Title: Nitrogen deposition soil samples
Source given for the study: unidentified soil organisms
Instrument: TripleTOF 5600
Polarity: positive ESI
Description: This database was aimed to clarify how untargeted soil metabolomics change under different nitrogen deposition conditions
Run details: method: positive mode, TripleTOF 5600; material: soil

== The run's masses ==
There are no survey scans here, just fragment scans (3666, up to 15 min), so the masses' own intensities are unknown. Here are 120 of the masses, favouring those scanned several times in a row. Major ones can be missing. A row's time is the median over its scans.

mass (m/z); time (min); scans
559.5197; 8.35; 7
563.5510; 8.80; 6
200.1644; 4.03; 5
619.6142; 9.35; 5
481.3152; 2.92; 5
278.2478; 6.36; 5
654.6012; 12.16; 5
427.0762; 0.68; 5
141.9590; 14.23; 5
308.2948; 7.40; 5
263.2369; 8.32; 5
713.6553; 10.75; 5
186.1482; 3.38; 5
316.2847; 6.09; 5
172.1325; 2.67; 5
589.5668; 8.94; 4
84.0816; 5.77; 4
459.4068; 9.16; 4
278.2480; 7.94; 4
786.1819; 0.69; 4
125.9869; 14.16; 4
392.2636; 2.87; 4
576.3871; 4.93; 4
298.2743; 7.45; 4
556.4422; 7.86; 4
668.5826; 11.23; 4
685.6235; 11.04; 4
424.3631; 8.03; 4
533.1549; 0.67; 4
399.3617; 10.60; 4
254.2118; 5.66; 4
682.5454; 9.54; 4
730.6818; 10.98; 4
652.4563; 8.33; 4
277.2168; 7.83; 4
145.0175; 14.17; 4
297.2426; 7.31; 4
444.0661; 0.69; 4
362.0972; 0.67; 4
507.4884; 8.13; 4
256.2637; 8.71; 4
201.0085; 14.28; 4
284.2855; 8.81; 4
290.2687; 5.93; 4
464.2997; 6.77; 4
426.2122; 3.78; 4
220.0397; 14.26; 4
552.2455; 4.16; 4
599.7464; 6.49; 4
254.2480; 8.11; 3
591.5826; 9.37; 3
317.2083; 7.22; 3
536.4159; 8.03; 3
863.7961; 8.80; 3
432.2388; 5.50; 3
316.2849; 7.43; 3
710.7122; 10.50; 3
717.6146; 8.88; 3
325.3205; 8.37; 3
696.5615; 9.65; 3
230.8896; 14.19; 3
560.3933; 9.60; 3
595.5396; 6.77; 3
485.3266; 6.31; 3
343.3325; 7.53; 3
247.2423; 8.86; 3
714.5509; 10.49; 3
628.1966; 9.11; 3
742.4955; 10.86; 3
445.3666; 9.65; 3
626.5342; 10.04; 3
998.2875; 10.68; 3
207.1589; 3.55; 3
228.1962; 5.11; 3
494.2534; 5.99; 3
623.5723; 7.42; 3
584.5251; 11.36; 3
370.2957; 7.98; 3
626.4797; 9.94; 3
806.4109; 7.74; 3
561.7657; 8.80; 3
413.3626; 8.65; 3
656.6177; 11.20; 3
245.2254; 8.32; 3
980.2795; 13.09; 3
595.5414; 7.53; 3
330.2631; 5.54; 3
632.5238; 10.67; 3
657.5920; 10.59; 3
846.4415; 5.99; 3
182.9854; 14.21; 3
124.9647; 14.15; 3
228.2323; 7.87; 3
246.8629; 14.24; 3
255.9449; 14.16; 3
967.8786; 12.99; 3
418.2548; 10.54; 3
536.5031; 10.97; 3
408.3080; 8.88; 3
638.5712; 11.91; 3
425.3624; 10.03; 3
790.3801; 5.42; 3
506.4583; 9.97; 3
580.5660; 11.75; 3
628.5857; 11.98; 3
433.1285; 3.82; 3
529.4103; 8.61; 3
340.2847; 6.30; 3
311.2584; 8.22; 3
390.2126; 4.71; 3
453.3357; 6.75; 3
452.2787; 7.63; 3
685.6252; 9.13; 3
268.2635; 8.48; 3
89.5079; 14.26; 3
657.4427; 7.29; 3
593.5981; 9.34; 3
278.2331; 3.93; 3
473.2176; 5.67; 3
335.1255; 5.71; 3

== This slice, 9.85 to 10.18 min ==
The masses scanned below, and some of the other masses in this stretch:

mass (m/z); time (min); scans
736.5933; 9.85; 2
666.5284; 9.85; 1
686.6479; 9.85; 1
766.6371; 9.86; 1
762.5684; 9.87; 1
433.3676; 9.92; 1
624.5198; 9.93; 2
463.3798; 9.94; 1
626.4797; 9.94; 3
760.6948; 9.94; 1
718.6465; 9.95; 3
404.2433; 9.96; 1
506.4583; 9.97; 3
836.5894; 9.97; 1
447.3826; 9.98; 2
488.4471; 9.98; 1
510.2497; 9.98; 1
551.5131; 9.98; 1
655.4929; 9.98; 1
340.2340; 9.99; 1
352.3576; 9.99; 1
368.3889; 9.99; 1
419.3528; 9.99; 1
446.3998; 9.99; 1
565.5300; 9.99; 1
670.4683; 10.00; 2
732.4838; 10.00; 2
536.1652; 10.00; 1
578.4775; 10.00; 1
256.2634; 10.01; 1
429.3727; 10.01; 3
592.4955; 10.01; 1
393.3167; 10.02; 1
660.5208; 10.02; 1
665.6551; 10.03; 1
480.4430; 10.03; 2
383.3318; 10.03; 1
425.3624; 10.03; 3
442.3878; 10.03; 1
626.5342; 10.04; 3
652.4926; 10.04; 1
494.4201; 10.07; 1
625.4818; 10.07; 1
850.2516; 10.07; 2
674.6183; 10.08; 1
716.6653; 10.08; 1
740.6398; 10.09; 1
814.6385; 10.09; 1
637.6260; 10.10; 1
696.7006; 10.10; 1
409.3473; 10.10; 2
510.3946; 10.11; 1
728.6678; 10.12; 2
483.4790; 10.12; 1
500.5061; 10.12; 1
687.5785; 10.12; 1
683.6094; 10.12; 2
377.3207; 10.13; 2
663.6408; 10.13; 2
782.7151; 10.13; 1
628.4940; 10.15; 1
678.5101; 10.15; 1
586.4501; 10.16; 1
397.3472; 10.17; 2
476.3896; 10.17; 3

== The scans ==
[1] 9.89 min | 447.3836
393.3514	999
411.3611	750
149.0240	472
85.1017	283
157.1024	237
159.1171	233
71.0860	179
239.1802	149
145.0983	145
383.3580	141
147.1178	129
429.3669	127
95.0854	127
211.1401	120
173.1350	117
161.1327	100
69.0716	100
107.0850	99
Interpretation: Ion C29H51O3+, likely [M+H]+ of C29H50O3; structure open. Confidence 0.86. Likely class: Steroids and steroid derivatives.
Fragment ions:
  411.3611: C29H47O+ loss of 2 H2O
  393.3514: C29H45+ loss of 3 H2O
  239.1802: C18H23+
  161.1327: C12H17+
  159.1171: C12H15+
  147.1178: C11H15+
  107.0850: C8H11+
  95.0854: C7H11+
  85.1017: C6H13+
  71.0860: C5H11+

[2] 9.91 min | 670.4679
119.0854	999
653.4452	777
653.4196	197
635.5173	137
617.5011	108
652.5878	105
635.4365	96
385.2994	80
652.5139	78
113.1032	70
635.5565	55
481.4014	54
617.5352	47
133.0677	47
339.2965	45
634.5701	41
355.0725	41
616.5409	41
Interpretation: Tentative composition C40H64NO7+. Confidence 0.66.
Fragment ions:
  653.4452: C40H61O7+ loss of NH3
  481.4014: C33H53O2+
  119.0854: C9H11+

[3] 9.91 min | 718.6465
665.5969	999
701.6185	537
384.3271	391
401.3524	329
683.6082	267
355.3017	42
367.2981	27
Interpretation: Ion C44H84N3O4+, likely [M+NH4]+ of C44H80N2O4; structure open. Confidence 0.72.
Fragment ions:
  701.6185: C44H81N2O4+ loss of NH3
  683.6082: C44H79N2O3+ loss of H2O + NH3
  665.5969: C44H77N2O2+ loss of 2 H2O + NH3
  401.3524: C26H45N2O+
  384.3271: C26H42NO+
  355.3017: C25H39O+

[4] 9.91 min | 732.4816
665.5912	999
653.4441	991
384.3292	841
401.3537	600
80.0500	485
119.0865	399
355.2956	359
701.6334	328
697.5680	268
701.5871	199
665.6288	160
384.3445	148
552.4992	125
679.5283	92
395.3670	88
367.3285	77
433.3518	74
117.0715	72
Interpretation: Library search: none. Formula: undetermined. Fragments with one fitting formula: 119.0865 C9H11+, 80.0500 C5H6N+.

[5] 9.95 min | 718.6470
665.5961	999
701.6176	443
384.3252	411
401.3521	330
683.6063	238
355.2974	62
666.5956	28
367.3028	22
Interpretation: Ion C44H84N3O4+, likely [M+NH4]+ of C44H80N2O4; structure open. Confidence 0.72.
Fragment ions:
  701.6176: C44H81N2O4+ loss of NH3
  683.6063: C44H79N2O3+ loss of H2O + NH3
  665.5961: C44H77N2O2+ loss of 2 H2O + NH3
  401.3521: C26H45N2O+
  384.3252: C26H42NO+

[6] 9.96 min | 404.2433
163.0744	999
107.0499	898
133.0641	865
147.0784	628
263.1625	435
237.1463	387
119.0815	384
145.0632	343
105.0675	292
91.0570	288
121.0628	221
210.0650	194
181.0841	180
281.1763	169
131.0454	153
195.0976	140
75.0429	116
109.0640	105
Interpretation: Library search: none. Formula: undetermined. Fragments with one fitting formula: 107.0499 C7H7O+, 75.0429 C3H7O2+.

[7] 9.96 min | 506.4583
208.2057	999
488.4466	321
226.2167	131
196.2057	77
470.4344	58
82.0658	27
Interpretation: Tentatively the lipid Cer 32:3;O2 (C32H59NO3, [M+H]+). Confidence 0.57.
Fragment ions:
  488.4466: C32H58NO2+ loss of H2O
  470.4344: C32H56NO+ loss of 2 H2O
  226.2167: C14H28NO+
  208.2057: C14H26N+
  196.2057: C13H26N+

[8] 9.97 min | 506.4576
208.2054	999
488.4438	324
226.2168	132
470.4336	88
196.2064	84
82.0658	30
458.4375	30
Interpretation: Tentatively the lipid Cer 32:3;O2 (C32H59NO3, [M+H]+). Confidence 0.57.
Fragment ions:
  488.4438: C32H58NO2+ loss of H2O
  470.4336: C32H56NO+ loss of 2 H2O
  226.2168: C14H28NO+
  208.2054: C14H26N+
  196.2064: C13H26N+

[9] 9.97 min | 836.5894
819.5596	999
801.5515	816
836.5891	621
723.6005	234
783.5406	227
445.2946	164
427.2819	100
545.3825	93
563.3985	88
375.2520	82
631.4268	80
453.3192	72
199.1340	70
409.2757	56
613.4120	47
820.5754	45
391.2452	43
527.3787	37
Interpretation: Ion C47H82NO11+, likely [M+NH4]+ of C47H78O11; structure open. Confidence 0.81.
Fragment ions:
  836.5891: C47H82NO11+ (precursor)
  819.5596: C47H79O11+ loss of NH3
  801.5515: C47H77O10+ loss of H2O + NH3
  783.5406: C47H75O9+ loss of 2 H2O + NH3
  563.3985: C33H55O7+
  545.3825: C33H53O6+
  453.3192: C26H45O6+
  445.2946: C27H41O5+
  427.2819: C27H39O4+
  409.2757: C27H37O3+
  391.2452: C23H35O5+
  375.2520: C23H35O4+
  199.1340: C11H19O3+

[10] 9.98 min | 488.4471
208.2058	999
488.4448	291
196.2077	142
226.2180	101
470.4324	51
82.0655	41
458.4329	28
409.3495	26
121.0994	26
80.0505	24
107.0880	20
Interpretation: Tentatively the lipid Cer 32:3;O2 (C32H59NO3, [M+H-H2O]+). Confidence 0.65.
Fragment ions:
  488.4448: C32H58NO2+ (precursor)
  470.4324: C32H56NO+ loss of H2O
  226.2180: C14H28NO+
  208.2058: C14H26N+
  82.0655: C5H8N+

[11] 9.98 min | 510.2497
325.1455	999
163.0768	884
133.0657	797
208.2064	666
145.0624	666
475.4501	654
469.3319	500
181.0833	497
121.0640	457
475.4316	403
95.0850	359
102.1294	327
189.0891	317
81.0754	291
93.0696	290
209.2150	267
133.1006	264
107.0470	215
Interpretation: Tentative composition C29H36NO7+. This ion alone may not settle the call.

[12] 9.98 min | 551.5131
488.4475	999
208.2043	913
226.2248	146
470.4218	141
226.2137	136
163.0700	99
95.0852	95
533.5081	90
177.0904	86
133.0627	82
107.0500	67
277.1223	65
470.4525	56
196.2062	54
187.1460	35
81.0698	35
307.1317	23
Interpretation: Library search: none. Formula: undetermined. Fragments with one fitting formula: 107.0500 C7H7O+, 95.0852 C7H11+.

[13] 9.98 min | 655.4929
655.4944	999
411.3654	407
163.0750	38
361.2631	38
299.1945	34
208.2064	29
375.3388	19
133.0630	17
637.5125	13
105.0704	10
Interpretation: Tentative composition C39H68NaO6+. This ion alone may not settle the call.

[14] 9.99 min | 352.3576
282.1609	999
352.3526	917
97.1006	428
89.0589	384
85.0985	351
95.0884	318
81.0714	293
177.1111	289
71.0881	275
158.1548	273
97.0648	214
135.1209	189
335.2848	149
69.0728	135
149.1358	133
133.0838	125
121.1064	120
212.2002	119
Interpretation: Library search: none. Formula: undetermined. Fragments with one fitting formula: 158.1548 C9H20NO+, 97.1006 C7H13+, 89.0589 C4H9O2+.

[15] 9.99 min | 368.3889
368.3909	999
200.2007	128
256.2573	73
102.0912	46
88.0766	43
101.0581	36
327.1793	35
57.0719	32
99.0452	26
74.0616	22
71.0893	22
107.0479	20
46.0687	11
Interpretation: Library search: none. Formula: undetermined. Fragments with one fitting formula: 99.0452 C5H7O2+, 88.0766 C4H10NO+.

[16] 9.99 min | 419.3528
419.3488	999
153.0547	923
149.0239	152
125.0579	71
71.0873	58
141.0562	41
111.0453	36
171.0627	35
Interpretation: Ion C27H47O3+, likely [M+H]+ of C27H46O3; structure open. Confidence 0.88.
Fragment ions:
  419.3488: C27H47O3+ (precursor)
  153.0547: C8H9O3+
Ranked candidates for C27H46O3 [M+H]+:
  CCCCCCCCCCCCCCCCCCCCC1=CC(=O)C=C(OC)C1=O (in silico) (8%)
  COc1c(O)cc(O)cc1CCC(C)CCCC(C)CCCC(C)CCC=C(C)C (4%)
  other (88%)

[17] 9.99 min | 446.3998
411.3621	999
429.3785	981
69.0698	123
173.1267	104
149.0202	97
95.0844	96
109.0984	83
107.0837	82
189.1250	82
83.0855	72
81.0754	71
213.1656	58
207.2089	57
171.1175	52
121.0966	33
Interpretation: The ion is C29H52NO2+. A better scan would help confirm this. Confidence 0.97.
Fragment ions:
  411.3621: C29H47O+ loss of H2O + NH3
  171.1175: C13H15+
  95.0844: C7H11+
  83.0855: C6H11+
  69.0698: C5H9+

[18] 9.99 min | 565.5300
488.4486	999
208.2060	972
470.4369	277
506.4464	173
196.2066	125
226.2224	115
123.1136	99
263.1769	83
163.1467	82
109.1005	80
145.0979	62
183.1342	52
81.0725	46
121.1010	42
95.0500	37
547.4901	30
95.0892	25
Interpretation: Tentative composition C35H69N2O3+. Confidence 0.78.
Fragment ions:
  488.4486: C32H58NO2+
  470.4369: C32H56NO+
  208.2060: C14H26N+
  196.2066: C13H26N+
  145.0979: C6H13N2O2+
  121.1010: C9H13+
  109.1005: C8H13+

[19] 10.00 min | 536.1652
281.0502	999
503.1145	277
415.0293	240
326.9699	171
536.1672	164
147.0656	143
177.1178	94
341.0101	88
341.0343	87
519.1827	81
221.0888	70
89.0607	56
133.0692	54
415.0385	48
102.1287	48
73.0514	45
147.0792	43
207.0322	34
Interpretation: Likely siloxane background ion. Confidence 0.95.

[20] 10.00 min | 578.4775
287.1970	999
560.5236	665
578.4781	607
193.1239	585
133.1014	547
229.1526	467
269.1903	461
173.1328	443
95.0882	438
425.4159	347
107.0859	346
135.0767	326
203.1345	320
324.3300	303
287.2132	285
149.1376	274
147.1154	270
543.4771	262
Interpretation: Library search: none. Formula: undetermined. Fragments with one fitting formula: 173.1328 C13H17+, 133.1014 C10H13+, 107.0859 C8H11+.

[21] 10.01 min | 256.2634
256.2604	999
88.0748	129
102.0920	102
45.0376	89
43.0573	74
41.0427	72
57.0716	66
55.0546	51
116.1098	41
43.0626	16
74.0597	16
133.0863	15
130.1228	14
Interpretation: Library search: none. Formula: undetermined. Fragments with one fitting formula: 102.0920 C5H12NO+, 88.0748 C4H10NO+, 74.0597 C3H8NO+, 55.0546 C4H7+.

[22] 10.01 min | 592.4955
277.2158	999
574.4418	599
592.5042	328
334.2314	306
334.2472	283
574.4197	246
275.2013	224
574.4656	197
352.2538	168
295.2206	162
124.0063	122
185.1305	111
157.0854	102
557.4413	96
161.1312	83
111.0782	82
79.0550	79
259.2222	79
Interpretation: Tentative composition C36H66NO5+. This spectrum alone may not be enough to confirm it.

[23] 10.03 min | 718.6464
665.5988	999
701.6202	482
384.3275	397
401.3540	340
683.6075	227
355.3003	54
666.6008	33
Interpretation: Ion C44H84N3O4+, likely [M+NH4]+ of C44H80N2O4; structure open. Confidence 0.72.
Fragment ions:
  701.6202: C44H81N2O4+ loss of NH3
  683.6075: C44H79N2O3+ loss of H2O + NH3
  665.5988: C44H77N2O2+ loss of 2 H2O + NH3
  401.3540: C26H45N2O+
  384.3275: C26H42NO+
  355.3003: C25H39O+

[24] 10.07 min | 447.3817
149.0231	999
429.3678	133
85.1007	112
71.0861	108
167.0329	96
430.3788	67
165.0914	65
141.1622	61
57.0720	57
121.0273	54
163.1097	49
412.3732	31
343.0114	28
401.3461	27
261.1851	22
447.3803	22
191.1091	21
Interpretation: Tentative composition C29H51O3+. A better scan would help confirm this.

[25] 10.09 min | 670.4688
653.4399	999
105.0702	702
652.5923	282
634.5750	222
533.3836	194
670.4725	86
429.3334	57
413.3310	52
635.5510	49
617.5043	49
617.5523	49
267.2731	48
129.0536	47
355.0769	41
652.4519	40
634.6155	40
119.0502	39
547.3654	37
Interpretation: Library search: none. Candidate ion formulas, none certain: C40H64NO7+, score 0.67. Under C40H64NO7+: peaks explained: 653.4399 C40H61O7+, 533.3836 C32H53O6+, 429.3334 C28H45O3+, 129.0536 C6H9O3+, 105.0702 C8H9+. Precursor loses NH3 to 653.4399.

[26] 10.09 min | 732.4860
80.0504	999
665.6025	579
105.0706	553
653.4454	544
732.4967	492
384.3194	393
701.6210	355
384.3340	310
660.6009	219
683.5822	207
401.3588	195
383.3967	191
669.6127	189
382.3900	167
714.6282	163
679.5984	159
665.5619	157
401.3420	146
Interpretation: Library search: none. Formula: undetermined. Fragments with one fitting formula: 105.0706 C8H9+, 80.0504 C5H6N+.

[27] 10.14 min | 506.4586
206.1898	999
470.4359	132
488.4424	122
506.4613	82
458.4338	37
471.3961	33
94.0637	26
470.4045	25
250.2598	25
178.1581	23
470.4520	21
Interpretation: Tentatively the lipid Cer 32:3;O2 (C32H59NO3, [M+H]+). Confidence 0.61.
Fragment ions:
  506.4613: C32H60NO3+ (precursor)
  470.4359: C32H56NO+ loss of 2 H2O
  206.1898: C14H24N+

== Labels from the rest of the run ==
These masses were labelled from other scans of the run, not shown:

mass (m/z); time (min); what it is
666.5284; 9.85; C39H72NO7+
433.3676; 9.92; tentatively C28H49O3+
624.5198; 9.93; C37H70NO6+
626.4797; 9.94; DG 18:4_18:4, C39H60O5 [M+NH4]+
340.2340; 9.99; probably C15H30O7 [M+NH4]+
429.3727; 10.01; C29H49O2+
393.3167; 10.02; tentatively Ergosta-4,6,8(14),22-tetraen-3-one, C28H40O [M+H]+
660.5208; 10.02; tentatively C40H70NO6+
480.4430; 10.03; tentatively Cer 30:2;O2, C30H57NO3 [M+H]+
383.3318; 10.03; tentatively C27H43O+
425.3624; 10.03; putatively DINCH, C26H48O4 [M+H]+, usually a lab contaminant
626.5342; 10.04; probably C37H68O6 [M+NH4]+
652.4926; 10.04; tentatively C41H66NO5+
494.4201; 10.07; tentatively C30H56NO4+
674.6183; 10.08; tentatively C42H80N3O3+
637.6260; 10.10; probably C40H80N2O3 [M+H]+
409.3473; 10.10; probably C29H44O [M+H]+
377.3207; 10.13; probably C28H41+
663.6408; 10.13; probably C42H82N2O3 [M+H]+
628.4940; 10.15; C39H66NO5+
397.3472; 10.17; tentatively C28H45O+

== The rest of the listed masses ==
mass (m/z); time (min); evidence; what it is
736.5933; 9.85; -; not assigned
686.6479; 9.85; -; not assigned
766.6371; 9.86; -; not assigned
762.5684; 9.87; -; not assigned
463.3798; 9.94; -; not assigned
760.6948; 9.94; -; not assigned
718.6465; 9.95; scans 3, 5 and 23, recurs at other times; probably C44H80N2O4 [M+NH4]+ (perhaps background, or a peak's tail)
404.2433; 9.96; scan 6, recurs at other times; not assigned (perhaps background, or a peak's tail)
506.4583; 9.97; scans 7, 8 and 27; tentatively Cer 32:3;O2, C32H59NO3 [M+H]+
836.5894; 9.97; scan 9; probably C47H78O11 [M+NH4]+
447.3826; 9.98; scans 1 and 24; probably C29H50O3 [M+H]+
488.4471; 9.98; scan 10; tentatively Cer 32:3;O2, C32H59NO3 [M+H-H2O]+
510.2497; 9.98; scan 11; tentatively C29H36NO7+
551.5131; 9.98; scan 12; not assigned
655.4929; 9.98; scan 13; tentatively C39H68NaO6+
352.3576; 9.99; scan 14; not assigned
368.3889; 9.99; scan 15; not assigned
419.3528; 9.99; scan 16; probably C27H46O3 [M+H]+
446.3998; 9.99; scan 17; probably C29H52NO2+
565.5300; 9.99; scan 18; tentatively C35H69N2O3+
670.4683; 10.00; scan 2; tentatively C40H64NO7+
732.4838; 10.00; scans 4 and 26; not assigned
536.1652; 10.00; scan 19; probably a siloxane background ion
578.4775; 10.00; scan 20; not assigned
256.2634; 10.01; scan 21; not assigned
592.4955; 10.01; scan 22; tentatively C36H66NO5+
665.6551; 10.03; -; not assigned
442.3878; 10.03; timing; probably [M+NH4]+ of the molecule that gives 425.3624 (putatively DINCH), usually a lab contaminant
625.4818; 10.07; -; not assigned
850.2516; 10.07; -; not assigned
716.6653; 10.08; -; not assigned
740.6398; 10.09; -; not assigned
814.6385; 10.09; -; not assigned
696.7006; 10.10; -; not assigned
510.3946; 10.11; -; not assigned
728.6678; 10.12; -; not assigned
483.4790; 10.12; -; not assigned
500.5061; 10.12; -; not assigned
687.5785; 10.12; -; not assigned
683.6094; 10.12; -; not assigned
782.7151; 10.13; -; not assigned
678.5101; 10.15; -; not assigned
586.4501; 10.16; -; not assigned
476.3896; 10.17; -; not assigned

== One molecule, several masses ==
- At 10.03 min, 2 masses probably come from one molecule, putatively DINCH (C26H48O4), usually a lab contaminant: 425.3624 [M+H]+ and 442.3878 [M+NH4]+.